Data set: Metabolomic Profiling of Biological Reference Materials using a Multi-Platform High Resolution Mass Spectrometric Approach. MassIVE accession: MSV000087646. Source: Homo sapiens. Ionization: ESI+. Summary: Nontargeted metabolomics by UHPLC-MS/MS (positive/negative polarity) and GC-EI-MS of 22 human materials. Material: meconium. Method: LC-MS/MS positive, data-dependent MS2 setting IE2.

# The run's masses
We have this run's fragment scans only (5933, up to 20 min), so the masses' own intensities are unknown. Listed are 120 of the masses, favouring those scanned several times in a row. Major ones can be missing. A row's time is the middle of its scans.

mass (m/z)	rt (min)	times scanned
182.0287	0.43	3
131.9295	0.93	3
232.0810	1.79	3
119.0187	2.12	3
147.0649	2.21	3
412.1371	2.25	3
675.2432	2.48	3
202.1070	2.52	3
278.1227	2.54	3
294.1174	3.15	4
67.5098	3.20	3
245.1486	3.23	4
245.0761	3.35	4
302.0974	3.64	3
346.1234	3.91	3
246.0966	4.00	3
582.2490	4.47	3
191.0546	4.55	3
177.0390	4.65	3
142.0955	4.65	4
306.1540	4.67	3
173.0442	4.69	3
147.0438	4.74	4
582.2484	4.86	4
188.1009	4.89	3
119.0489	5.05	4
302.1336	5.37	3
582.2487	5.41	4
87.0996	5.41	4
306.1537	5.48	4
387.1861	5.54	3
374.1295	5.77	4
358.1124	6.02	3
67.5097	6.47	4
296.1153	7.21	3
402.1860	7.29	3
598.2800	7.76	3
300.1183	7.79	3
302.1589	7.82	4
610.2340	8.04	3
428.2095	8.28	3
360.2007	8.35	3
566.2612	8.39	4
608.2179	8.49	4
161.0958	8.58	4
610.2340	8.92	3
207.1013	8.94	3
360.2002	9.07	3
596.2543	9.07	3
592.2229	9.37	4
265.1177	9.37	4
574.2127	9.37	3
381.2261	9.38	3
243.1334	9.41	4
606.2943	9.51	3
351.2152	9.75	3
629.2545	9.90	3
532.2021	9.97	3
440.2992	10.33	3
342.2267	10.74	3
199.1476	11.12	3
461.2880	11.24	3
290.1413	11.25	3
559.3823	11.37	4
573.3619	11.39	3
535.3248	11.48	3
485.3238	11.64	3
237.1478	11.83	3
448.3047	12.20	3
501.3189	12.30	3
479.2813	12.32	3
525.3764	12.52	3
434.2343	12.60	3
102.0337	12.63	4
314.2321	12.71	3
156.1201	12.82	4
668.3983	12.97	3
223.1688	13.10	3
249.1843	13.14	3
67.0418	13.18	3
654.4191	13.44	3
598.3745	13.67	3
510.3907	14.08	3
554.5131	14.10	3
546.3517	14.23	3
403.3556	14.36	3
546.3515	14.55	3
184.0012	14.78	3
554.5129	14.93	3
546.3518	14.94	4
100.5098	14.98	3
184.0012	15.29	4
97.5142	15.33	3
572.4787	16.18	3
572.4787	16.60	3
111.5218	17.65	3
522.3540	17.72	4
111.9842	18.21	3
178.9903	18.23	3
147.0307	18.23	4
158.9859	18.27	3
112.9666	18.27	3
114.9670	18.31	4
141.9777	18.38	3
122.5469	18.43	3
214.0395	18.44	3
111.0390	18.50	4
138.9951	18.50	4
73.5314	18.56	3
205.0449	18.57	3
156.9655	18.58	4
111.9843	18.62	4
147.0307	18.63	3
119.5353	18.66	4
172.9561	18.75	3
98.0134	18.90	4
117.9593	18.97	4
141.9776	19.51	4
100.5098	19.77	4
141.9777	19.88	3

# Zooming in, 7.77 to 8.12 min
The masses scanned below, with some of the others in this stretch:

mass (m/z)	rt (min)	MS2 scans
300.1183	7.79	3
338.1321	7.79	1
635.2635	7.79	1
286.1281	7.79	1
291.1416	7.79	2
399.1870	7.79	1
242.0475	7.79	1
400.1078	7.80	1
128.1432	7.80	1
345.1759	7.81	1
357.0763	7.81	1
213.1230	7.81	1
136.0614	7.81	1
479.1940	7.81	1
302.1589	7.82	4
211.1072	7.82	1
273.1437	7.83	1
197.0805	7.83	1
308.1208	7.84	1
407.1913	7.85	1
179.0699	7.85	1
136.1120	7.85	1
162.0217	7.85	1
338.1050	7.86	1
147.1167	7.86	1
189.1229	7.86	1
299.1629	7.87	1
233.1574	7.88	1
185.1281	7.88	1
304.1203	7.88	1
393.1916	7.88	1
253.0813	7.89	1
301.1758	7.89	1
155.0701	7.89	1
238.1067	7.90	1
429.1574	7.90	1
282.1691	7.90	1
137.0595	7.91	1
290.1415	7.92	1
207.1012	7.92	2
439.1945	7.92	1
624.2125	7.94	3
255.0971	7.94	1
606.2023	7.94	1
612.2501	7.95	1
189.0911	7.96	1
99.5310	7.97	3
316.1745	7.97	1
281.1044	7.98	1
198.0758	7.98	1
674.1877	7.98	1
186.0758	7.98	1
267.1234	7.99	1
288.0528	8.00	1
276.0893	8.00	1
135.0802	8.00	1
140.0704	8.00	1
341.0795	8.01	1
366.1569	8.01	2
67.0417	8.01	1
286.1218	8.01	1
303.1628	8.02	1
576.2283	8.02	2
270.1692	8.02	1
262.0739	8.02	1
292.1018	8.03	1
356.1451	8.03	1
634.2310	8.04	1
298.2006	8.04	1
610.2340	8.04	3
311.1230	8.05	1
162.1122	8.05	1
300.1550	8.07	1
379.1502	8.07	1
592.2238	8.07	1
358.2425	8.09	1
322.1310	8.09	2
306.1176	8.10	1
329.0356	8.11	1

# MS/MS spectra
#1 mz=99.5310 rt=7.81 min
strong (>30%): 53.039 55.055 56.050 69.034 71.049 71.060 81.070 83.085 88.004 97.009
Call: Unknown.

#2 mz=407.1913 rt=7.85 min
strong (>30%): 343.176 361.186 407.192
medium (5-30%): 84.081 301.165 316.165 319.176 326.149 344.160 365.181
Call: Neutral losses: C2H2O to 365.181, CH2O2 to 361.186, CH2O2 + H2O to 343.176. Candidate ion formulas, none certain: C19H27N4O6+, score 0.85. Top candidate: [M+H]+ of C19H26N4O6. Assuming C19H27N4O6+: assigned ions: 365.181 C17H25N4O5+, 361.186 C18H25N4O4+, 344.160 C18H22N3O4+, 343.176 C18H23N4O3+, 326.149 C18H20N3O3+, 319.176 C16H23N4O3+, 316.165 C17H22N3O3+, 84.081 C5H10N+.

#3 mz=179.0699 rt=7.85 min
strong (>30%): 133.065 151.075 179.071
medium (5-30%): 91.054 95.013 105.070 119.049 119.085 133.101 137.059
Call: Ion formula C10H11O3+; adduct and structure open.
Peak formulas, by exact mass: 91.054 C7H7+ (C3H4O3 lost) | 95.013 C5H3O2+ (C5H8O lost) | 105.070 C8H9+ (C2H2O3 lost) | 119.049 C8H7O+ (C2H4O2 lost) | 133.065 C9H9O+ (CH2O2 lost) | 137.059 C8H9O2+ (C2H2O lost) | 151.075 C9H11O2+ (CO lost) | 179.071 precursor

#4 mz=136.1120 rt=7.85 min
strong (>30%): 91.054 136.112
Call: Ion formula C9H14N+; adduct and structure open.
Peak formulas, by exact mass: 91.054 C7H7+ (C2H7N lost) | 136.112 precursor

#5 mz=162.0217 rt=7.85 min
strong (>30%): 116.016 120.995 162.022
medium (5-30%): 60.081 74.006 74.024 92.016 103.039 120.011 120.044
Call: Ion formula C5H8NO3S+; adduct and structure open. Class: Carboxylic acids and derivatives.
Peak formulas, by exact mass: 74.006 C2H4NS+ (C3H4O3 lost) | 74.024 C2H4NO2+ (C3H4OS lost) | 92.016 C2H6NOS+ (C3H2O2 lost) | 103.039 C4H7O3+ (CHNS lost) | 116.016 C4H6NOS+ (CH2O2 lost) | 120.011 C3H6NO2S+ (C2H2O lost) | 120.995 C3H5O3S+ (C2H3N lost) | 162.022 precursor

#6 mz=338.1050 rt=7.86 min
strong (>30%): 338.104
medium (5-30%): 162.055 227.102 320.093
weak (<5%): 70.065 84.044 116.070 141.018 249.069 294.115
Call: Neutral losses: H2O to 320.093, CO2 to 294.115. Fragments with one fitting formula: 141.018 C6H5O4+, 116.070 C5H10NO2+, 84.044 C4H6NO+, 70.065 C4H8N+.

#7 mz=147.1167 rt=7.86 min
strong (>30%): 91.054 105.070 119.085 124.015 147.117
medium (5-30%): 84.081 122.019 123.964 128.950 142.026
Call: Neutral losses: C2H4 to 119.085, C3H6 to 105.070, C4H8 to 91.054. Fragments with one fitting formula: 119.085 C9H11+, 105.070 C8H9+, 91.054 C7H7+.

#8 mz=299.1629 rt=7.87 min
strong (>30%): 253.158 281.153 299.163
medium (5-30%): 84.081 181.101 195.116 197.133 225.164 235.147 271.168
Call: Neutral losses: H2O to 281.153, CO to 271.168, CH2O2 to 253.158, CH2O2 + H2O to 235.147. Fragments with one fitting formula: 84.081 C5H10N+.

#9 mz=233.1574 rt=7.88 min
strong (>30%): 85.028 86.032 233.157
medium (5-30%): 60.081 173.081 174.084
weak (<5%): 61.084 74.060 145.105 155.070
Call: Ion formula C11H22NO4+; adduct and structure open. Class: Fatty Acyls. The selected precursor is its M+1 isotope peak.

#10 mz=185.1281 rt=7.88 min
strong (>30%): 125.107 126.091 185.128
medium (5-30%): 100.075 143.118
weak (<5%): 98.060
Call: Ion formula C9H17N2O2+; adduct and structure open. Class: Pyrrolidines.
Peak formulas, by exact mass: 100.075 C5H10NO+ (C4H7NO lost) | 125.107 C7H13N2+ (C2H4O2 lost) | 126.091 C7H12NO+ (C2H5NO lost) | 143.118 C7H15N2O+ (C2H2O lost) | 185.128 precursor

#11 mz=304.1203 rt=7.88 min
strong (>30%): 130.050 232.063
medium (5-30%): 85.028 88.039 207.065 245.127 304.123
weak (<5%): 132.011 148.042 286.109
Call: Tentative composition C13H22NO5S+.
Peak formulas, by exact mass: 85.028 C4H5O2+ | 88.039 C3H6NO2+ | 130.050 C5H8NO3+ (C8H14O2S lost) | 132.011 C4H6NO2S+ (C9H16O3 lost) | 148.042 C5H10NO2S+ (C8H12O3 lost) | 207.065 C11H11O4+ | 232.063 C9H14NO4S+ (C4H8O lost) | 286.109 C13H20NO4S+ (H2O lost) | 304.123 precursor

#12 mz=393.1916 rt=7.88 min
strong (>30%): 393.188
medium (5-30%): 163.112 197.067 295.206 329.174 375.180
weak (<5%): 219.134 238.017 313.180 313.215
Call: Candidate ion formulas, none certain: C22H25N4O3+, score 0.72. Top candidate: [M+H]+ of C22H24N4O3. Assuming C22H25N4O3+: assigned ions: 375.180 C22H23N4O2+, 329.174 C21H21N4+, 197.067 C7H9N4O3+, 163.112 C11H15O+.

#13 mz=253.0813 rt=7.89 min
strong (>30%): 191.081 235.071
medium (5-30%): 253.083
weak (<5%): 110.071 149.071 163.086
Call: Ion C11H13N2O5+, likely [M+H]+ of C11H12N2O5; structure open.
Peak formulas, by exact mass: 163.086 C9H11N2O+ (C2H2O4 lost) | 191.081 C10H11N2O2+ (CH2O3 lost) | 235.071 C11H11N2O4+ (H2O lost) | 253.083 precursor

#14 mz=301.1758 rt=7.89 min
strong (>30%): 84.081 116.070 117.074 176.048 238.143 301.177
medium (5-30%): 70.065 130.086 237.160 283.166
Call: Tentative composition C14H25N2O5+. Class: Carboxylic acids and derivatives.
Peak formulas, by exact mass: 70.065 C4H8N+ | 84.081 C5H10N+ | 116.070 C5H10NO2+ (C9H15NO3 lost) | 130.086 C6H12NO2+ (C8H13NO3 lost) | 237.160 C13H21N2O2+ (CH2O2 + H2O lost) | 238.143 C13H20NO3+ (CH5NO2 lost) | 301.177 precursor

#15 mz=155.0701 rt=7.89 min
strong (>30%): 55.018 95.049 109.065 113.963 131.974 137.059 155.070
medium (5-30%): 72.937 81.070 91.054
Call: Ion formula C8H11O3+; adduct and structure open.
Peak formulas, by exact mass: 55.018 C3H3O+ (C5H8O2 lost) | 81.070 C6H9+ (C2H2O3 lost) | 91.054 C7H7+ (CH2O2 + H2O lost) | 95.049 C6H7O+ (C2H4O2 lost) | 109.065 C7H9O+ (CH2O2 lost) | 137.059 C8H9O2+ (H2O lost) | 155.070 precursor

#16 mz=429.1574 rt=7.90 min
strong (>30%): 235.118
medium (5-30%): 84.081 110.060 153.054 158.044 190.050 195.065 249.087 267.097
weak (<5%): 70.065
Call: Fragments with one fitting formula: 153.054 C8H9O3+, 110.060 C6H8NO+, 84.081 C5H10N+.

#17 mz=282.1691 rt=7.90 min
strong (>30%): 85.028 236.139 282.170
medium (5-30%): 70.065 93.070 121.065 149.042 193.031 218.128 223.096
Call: Ion formula C15H24NO4+; adduct and structure open. Class: Fatty Acyls.
Peak formulas, by exact mass: 70.065 C4H8N+ | 85.028 C4H5O2+ (C11H19NO2 lost) | 93.070 C7H9+ (C8H15NO4 lost) | 121.065 C8H9O+ (C7H15NO3 lost) | 223.096 C12H15O4+ (C3H9N lost) | 282.170 precursor

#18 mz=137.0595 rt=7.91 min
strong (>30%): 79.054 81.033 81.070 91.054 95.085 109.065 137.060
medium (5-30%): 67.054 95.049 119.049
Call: Ion formula C8H9O2+; adduct and structure open. Possibly formed in the source.
Peak formulas, by exact mass: 67.054 C5H7+ (C3H2O2 lost) | 79.054 C6H7+ (C2H2O2 lost) | 81.033 C5H5O+ (C3H4O lost) | 81.070 C6H9+ (C2O2 lost) | 91.054 C7H7+ (CH2O2 lost) | 95.049 C6H7O+ (C2H2O lost) | 109.065 C7H9O+ (CO lost) | 119.049 C8H7O+ (H2O lost) | 137.060 precursor

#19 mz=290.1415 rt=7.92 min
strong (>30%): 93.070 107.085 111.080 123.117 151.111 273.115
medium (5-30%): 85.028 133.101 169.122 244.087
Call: Ion formula C13H24NO4S+; adduct and structure open.
Peak formulas, by exact mass: 85.028 C4H5O2+ | 93.070 C7H9+ (C6H15NO4S lost) | 107.085 C8H11+ (C5H13NO4S lost) | 111.080 C7H11O+ (C6H13NO3S lost) | 123.117 C9H15+ (C4H9NO4S lost) | 133.101 C10H13+ | 151.111 C10H15O+ (C3H9NO3S lost) | 169.122 C10H17O2+ (C3H7NO2S lost) | 273.115 C13H21O4S+ (NH3 lost)

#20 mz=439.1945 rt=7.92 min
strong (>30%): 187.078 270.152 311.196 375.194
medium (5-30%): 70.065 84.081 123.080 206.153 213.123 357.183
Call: Fragments with one fitting formula: 123.080 C8H11O+, 84.081 C5H10N+, 70.065 C4H8N+.

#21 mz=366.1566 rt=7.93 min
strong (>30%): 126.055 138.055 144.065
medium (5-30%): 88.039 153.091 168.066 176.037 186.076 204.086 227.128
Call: Tentative composition C15H28NO7S+. A better scan would help confirm this.
Peak formulas, by exact mass: 88.039 C3H6NO2+ | 126.055 C6H8NO2+ | 138.055 C7H8NO2+ | 144.065 C6H10NO3+ | 153.091 C9H13O2+ | 168.066 C8H10NO3+ | 176.037 C6H10NO3S+ (C9H18O4 lost) | 186.076 C8H12NO4+ (C7H16O3S lost) | 204.086 C8H14NO5+ (C7H14O2S lost) | 227.128 C12H19O4+ (C3H9NO3S lost)

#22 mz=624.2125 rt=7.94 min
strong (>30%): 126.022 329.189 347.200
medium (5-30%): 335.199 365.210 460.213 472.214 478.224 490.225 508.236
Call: Ion C26H42NO12S2+, likely [M+H]+ of C26H41NO12S2; structure open. Class: Steroids and steroid derivatives.
Peak formulas, by exact mass: 126.022 C2H8NO3S+ | 329.189 C24H25O+ | 335.199 C23H27O2+ | 347.200 C24H27O2+ | 365.210 C24H29O3+ | 460.213 C25H34NO5S+ | 478.224 C25H36NO6S+

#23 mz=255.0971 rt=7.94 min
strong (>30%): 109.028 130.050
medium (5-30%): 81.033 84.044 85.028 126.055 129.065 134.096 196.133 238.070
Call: Ion formula C11H15N2O5+; adduct and structure open. Class: Carboxylic acids and derivatives.
Peak formulas, by exact mass: 81.033 C5H5O+ (C6H10N2O4 lost) | 84.044 C4H6NO+ (C7H9NO4 lost) | 85.028 C4H5O2+ (C7H10N2O3 lost) | 109.028 C6H5O2+ (C5H10N2O3 lost) | 126.055 C6H8NO2+ (C5H7NO3 lost) | 129.065 C5H9N2O2+ (C6H6O3 lost) | 130.050 C5H8NO3+ (C6H7NO2 lost) | 134.096 C9H12N+ (C2H3NO5 lost) | 238.070 C11H12NO5+ (NH3 lost)

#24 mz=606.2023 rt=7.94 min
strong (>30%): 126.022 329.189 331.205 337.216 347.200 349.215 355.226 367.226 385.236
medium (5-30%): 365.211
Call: Appears at about the same time as scan 22, and together they fit one molecule, C26H41NO12S2, as [M+H]+ there and [M+H-H2O]+ here. That would make the ion C26H40NO11S2+.
Peak formulas, by exact mass: 126.022 C2H8NO3S+ | 329.189 C24H25O+ | 331.205 C24H27O+ | 337.216 C23H29O2+ | 347.200 C24H27O2+ | 349.215 C24H29O2+ | 355.226 C23H31O3+ | 365.211 C24H29O3+ | 367.226 C24H31O3+ | 385.236 C24H33O4+

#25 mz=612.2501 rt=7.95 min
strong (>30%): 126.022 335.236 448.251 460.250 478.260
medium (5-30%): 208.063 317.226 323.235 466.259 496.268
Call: Ion C26H46NO11S2+, likely [M+H]+ of C26H45NO11S2; structure open. Class: Steroids and steroid derivatives.
Peak formulas, by exact mass: 126.022 C2H8NO3S+ | 208.063 C7H14NO4S+ | 317.226 C24H29+ | 323.235 C23H31O+ | 335.236 C24H31O+ | 448.251 C25H38NO4S+
Ranked candidates for C26H45NO11S2 [M+H]+: CC(CCC(=O)NCCS(=O)(=O)O)C1CCC2C3C(O)CC4CC(OS(=O)(=O)O)CCC4(CO)C3CC(O)C12C (in silico) 0.07 | CC(CCC(=O)NCCS(=O)(=O)O)C1CCC2C3C(O)CC4CC(OS(=O)(=O)O)CCC4(C)C3CC(O)C12CO (in silico) 0.05 | not listed 0.88

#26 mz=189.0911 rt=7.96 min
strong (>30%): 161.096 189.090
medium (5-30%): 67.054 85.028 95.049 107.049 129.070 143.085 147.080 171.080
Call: Ion formula C12H13O2+; adduct and structure open.
Peak formulas, by exact mass: 67.054 C5H7+ (C7H6O2 lost) | 85.028 C4H5O2+ (C8H8 lost) | 95.049 C6H7O+ (C6H6O lost) | 107.049 C7H7O+ (C5H6O lost) | 129.070 C10H9+ (C2H4O2 lost) | 143.085 C11H11+ (CH2O2 lost) | 147.080 C10H11O+ (C2H2O lost) | 161.096 C11H13O+ (CO lost) | 171.080 C12H11O+ (H2O lost) | 189.090 precursor

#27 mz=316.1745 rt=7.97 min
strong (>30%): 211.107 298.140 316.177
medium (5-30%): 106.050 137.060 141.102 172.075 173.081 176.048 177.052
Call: Fragments with one fitting formula: 173.081 C8H13O4+, 141.102 C7H13N2O+, 106.050 C3H8NO3+.

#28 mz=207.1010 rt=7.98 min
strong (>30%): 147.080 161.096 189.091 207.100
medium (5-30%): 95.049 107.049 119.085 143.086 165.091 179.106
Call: Ion formula C12H15O3+; adduct and structure open.
Peak formulas, by exact mass: 95.049 C6H7O+ (C6H8O2 lost) | 107.049 C7H7O+ (C5H8O2 lost) | 119.085 C9H11+ (C3H4O3 lost) | 143.086 C11H11+ (CH2O2 + H2O lost) | 147.080 C10H11O+ (C2H4O2 lost) | 161.096 C11H13O+ (CH2O2 lost) | 165.091 C10H13O2+ (C2H2O lost) | 179.106 C11H15O2+ (CO lost) | 189.091 C12H13O2+ (H2O lost) | 207.100 precursor

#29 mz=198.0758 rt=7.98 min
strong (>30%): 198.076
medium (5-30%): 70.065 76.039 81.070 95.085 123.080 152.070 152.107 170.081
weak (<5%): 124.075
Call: Ion formula C9H12NO4+; adduct and structure open.
Peak formulas, by exact mass: 70.065 C4H8N+ (C5H4O4 lost) | 76.039 C2H6NO2+ (C7H6O2 lost) | 81.070 C6H9+ (C3H3NO4 lost) | 95.085 C7H11+ (C2HNO4 lost) | 123.080 C8H11O+ (CHNO3 lost) | 124.075 C7H10NO+ (C2H2O3 lost) | 152.070 C8H10NO2+ (CH2O2 lost) | 170.081 C8H12NO3+ (CO lost) | 198.076 precursor

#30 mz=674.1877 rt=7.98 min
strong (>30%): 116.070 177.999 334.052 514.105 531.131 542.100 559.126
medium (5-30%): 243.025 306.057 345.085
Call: Ion C25H36N7O11S2+, likely [M+H]+ of C25H35N7O11S2; structure open. Class: Carboxylic acids and derivatives.
Peak formulas, by exact mass: 116.070 C5H10NO2+ | 514.105 C19H24N5O8S2+ (C6H12N2O3 lost) | 531.131 C19H27N6O8S2+ (C6H9NO3 lost) | 542.100 C20H24N5O9S2+ (C5H12N2O2 lost) | 559.126 C20H27N6O9S2+ (C5H9NO2 lost)

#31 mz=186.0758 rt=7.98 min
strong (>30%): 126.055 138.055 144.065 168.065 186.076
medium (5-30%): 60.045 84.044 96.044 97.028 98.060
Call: Ion formula C8H12NO4+; adduct and structure open. Class: Organooxygen compounds.
Peak formulas, by exact mass: 60.045 C2H6NO+ (C6H6O3 lost) | 84.044 C4H6NO+ (C4H6O3 lost) | 96.044 C5H6NO+ (C3H6O3 lost) | 97.028 C5H5O2+ (C3H7NO2 lost) | 98.060 C5H8NO+ (C3H4O3 lost) | 126.055 C6H8NO2+ (C2H4O2 lost) | 138.055 C7H8NO2+ (CH4O2 lost) | 144.065 C6H10NO3+ (C2H2O lost) | 168.065 C8H10NO3+ (H2O lost) | 186.076 precursor

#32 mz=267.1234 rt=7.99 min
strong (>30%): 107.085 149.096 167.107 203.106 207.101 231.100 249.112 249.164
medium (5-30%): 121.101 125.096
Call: Neutral losses: H2O to 249.112. Fragments with one fitting formula: 167.107 C10H15O2+, 149.096 C10H13O+, 125.096 C8H13O+, 121.101 C9H13+, 107.085 C8H11+.

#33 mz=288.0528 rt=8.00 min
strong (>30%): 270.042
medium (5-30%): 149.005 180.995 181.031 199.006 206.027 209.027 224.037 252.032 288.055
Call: Ion C11H14NO6S+, likely [M+H]+ of C11H13NO6S; structure open. Class: Carboxylic acids and derivatives.
Peak formulas, by exact mass: 149.005 C8H5OS+ (C3H9NO5 lost) | 180.995 C8H5O3S+ (C3H9NO3 lost) | 181.031 C9H9O2S+ (C2H5NO4 lost) | 199.006 C8H7O4S+ (C3H7NO2 lost) | 206.027 C10H8NO2S+ | 209.027 C10H9O3S+ (CH5NO3 lost) | 224.037 C10H10NO3S+ (CH2O2 + H2O lost) | 252.032 C11H10NO4S+ (2 H2O lost) | 270.042 C11H12NO5S+ (H2O lost) | 288.055 precursor

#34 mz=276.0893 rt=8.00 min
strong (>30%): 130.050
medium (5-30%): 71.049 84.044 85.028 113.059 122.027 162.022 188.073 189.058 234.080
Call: Ion C11H18NO5S+, likely [M+H]+ of C11H17NO5S; structure open. Class: Carboxylic acids and derivatives.
Peak formulas, by exact mass: 71.049 C4H7O+ | 84.044 C4H6NO+ (C7H12O4S lost) | 85.028 C4H5O2+ (C7H13NO3S lost) | 113.059 C6H9O2+ (C5H9NO3S lost) | 122.027 C3H8NO2S+ (C8H10O3 lost) | 130.050 C5H8NO3+ (C6H10O2S lost) | 162.022 C5H8NO3S+ (C6H10O2 lost) | 188.073 C8H14NO2S+ (C3H4O3 lost) | 189.058 C8H13O3S+ (C3H5NO2 lost) | 234.080 C9H16NO4S+ (C2H2O lost)

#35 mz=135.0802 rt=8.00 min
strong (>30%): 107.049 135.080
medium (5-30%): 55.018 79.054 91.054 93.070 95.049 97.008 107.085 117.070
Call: Ion formula C9H11O+; adduct and structure open.
Peak formulas, by exact mass: 55.018 C3H3O+ (C6H8 lost) | 79.054 C6H7+ (C3H4O lost) | 91.054 C7H7+ (C2H4O lost) | 93.070 C7H9+ (C2H2O lost) | 95.049 C6H7O+ (C3H4 lost) | 107.049 C7H7O+ (C2H4 lost) | 107.085 C8H11+ (CO lost) | 117.070 C9H9+ (H2O lost) | 135.080 precursor

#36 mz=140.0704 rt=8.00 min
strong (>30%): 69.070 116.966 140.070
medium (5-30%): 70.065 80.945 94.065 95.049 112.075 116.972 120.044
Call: Ion formula C7H10NO2+; adduct and structure open.
Peak formulas, by exact mass: 69.070 C5H9+ (C2HNO2 lost) | 70.065 C4H8N+ (C3H2O2 lost) | 94.065 C6H8N+ (CH2O2 lost) | 95.049 C6H7O+ (CH3NO lost) | 112.075 C6H10NO+ (CO lost) | 140.070 precursor

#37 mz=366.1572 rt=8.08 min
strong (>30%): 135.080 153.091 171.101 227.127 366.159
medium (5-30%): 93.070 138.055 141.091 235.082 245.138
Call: Ion C15H28NO7S+, likely [M+H]+ of C15H27NO7S; structure open. Class: Carboxylic acids and derivatives.
Peak formulas, by exact mass: 93.070 C7H9+ | 135.080 C9H11O+ | 138.055 C7H8NO2+ | 141.091 C8H13O2+ | 153.091 C9H13O2+ | 171.101 C9H15O3+ (C6H13NO4S lost) | 227.127 C12H19O4+ (C3H9NO3S lost) | 245.138 C12H21O5+ (C3H7NO2S lost) | 366.159 precursor

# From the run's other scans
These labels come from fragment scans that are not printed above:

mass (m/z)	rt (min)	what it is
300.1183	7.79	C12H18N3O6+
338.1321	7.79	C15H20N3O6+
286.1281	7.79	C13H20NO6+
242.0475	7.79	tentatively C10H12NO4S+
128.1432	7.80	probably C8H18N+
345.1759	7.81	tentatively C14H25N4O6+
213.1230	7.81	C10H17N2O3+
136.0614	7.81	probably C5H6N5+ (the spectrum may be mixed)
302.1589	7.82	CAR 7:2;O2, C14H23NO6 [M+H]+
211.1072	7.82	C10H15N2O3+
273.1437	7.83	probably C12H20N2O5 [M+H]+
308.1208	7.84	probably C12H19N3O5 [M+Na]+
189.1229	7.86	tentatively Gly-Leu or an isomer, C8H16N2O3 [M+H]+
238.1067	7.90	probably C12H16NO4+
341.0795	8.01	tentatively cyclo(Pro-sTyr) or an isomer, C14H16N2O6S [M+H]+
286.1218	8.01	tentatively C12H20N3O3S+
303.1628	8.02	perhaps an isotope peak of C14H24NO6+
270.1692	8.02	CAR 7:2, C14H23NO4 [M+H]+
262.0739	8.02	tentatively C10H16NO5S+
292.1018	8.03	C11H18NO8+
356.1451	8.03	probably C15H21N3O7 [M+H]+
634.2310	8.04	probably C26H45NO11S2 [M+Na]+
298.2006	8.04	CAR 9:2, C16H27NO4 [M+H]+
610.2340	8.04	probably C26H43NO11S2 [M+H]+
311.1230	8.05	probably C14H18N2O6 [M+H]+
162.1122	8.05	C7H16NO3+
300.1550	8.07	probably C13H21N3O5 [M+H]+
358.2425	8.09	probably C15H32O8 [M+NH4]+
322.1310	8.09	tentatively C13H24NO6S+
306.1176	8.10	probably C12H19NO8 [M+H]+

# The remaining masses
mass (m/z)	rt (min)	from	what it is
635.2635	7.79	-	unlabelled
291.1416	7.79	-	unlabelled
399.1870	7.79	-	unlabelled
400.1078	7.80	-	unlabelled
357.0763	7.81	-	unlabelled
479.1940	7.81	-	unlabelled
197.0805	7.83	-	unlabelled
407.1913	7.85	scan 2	unlabelled
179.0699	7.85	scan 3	C10H11O3+
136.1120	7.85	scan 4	C9H14N+
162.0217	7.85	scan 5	C5H8NO3S+
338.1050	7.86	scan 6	unlabelled
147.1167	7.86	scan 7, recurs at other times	unlabelled (perhaps background, or a peak's tail)
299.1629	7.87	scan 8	unlabelled
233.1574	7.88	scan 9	perhaps an isotope peak of C11H22NO4+
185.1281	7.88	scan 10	C9H17N2O2+
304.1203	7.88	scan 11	tentatively C13H22NO5S+
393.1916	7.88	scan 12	unlabelled
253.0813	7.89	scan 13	probably C11H12N2O5 [M+H]+
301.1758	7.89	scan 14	tentatively C14H25N2O5+
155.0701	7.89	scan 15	C8H11O3+
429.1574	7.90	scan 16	unlabelled
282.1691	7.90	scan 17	C15H24NO4+
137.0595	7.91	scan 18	C8H9O2+
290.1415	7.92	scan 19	C13H24NO4S+
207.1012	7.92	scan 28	C12H15O3+
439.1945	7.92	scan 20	unlabelled
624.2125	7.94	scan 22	probably C26H41NO12S2 [M+H]+
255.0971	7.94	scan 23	C11H15N2O5+
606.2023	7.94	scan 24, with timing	probably [M+H-H2O]+ of the molecule that gives 624.2125 (C26H41NO12S2)
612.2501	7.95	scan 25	probably C26H45NO11S2 [M+H]+
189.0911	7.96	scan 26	C12H13O2+
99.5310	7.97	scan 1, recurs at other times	unlabelled (perhaps background, or a peak's tail)
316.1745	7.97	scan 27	unlabelled
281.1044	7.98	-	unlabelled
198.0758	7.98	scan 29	C9H12NO4+
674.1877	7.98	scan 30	probably C25H35N7O11S2 [M+H]+
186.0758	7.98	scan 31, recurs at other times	C8H12NO4+ (perhaps background, or a peak's tail)
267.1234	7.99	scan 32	unlabelled
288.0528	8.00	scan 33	probably C11H13NO6S [M+H]+
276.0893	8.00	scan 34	probably C11H17NO5S [M+H]+
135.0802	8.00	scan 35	C9H11O+
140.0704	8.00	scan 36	C7H10NO2+
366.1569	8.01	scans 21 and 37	probably C15H27NO7S [M+H]+
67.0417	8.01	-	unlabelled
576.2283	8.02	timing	probably [M+H-2H2O]+ of the molecule that gives 612.2501 (C26H45NO11S2)
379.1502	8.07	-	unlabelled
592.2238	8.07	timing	probably [M+H-H2O]+ of the molecule that gives 610.2340 (C26H43NO11S2)
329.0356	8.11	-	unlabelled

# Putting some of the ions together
- At 7.94 min, 2 masses probably come from one molecule, C26H41NO12S2: 624.2125 [M+H]+ and 606.2023 [M+H-H2O]+.
- At 7.95 min, 2 masses probably come from one molecule, C26H45NO11S2: 612.2501 [M+H]+ and 576.2283 [M+H-2H2O]+.
- At 8.04 min, 2 masses probably come from one molecule, C26H43NO11S2: 610.2340 [M+H]+ and 592.2238 [M+H-H2O]+.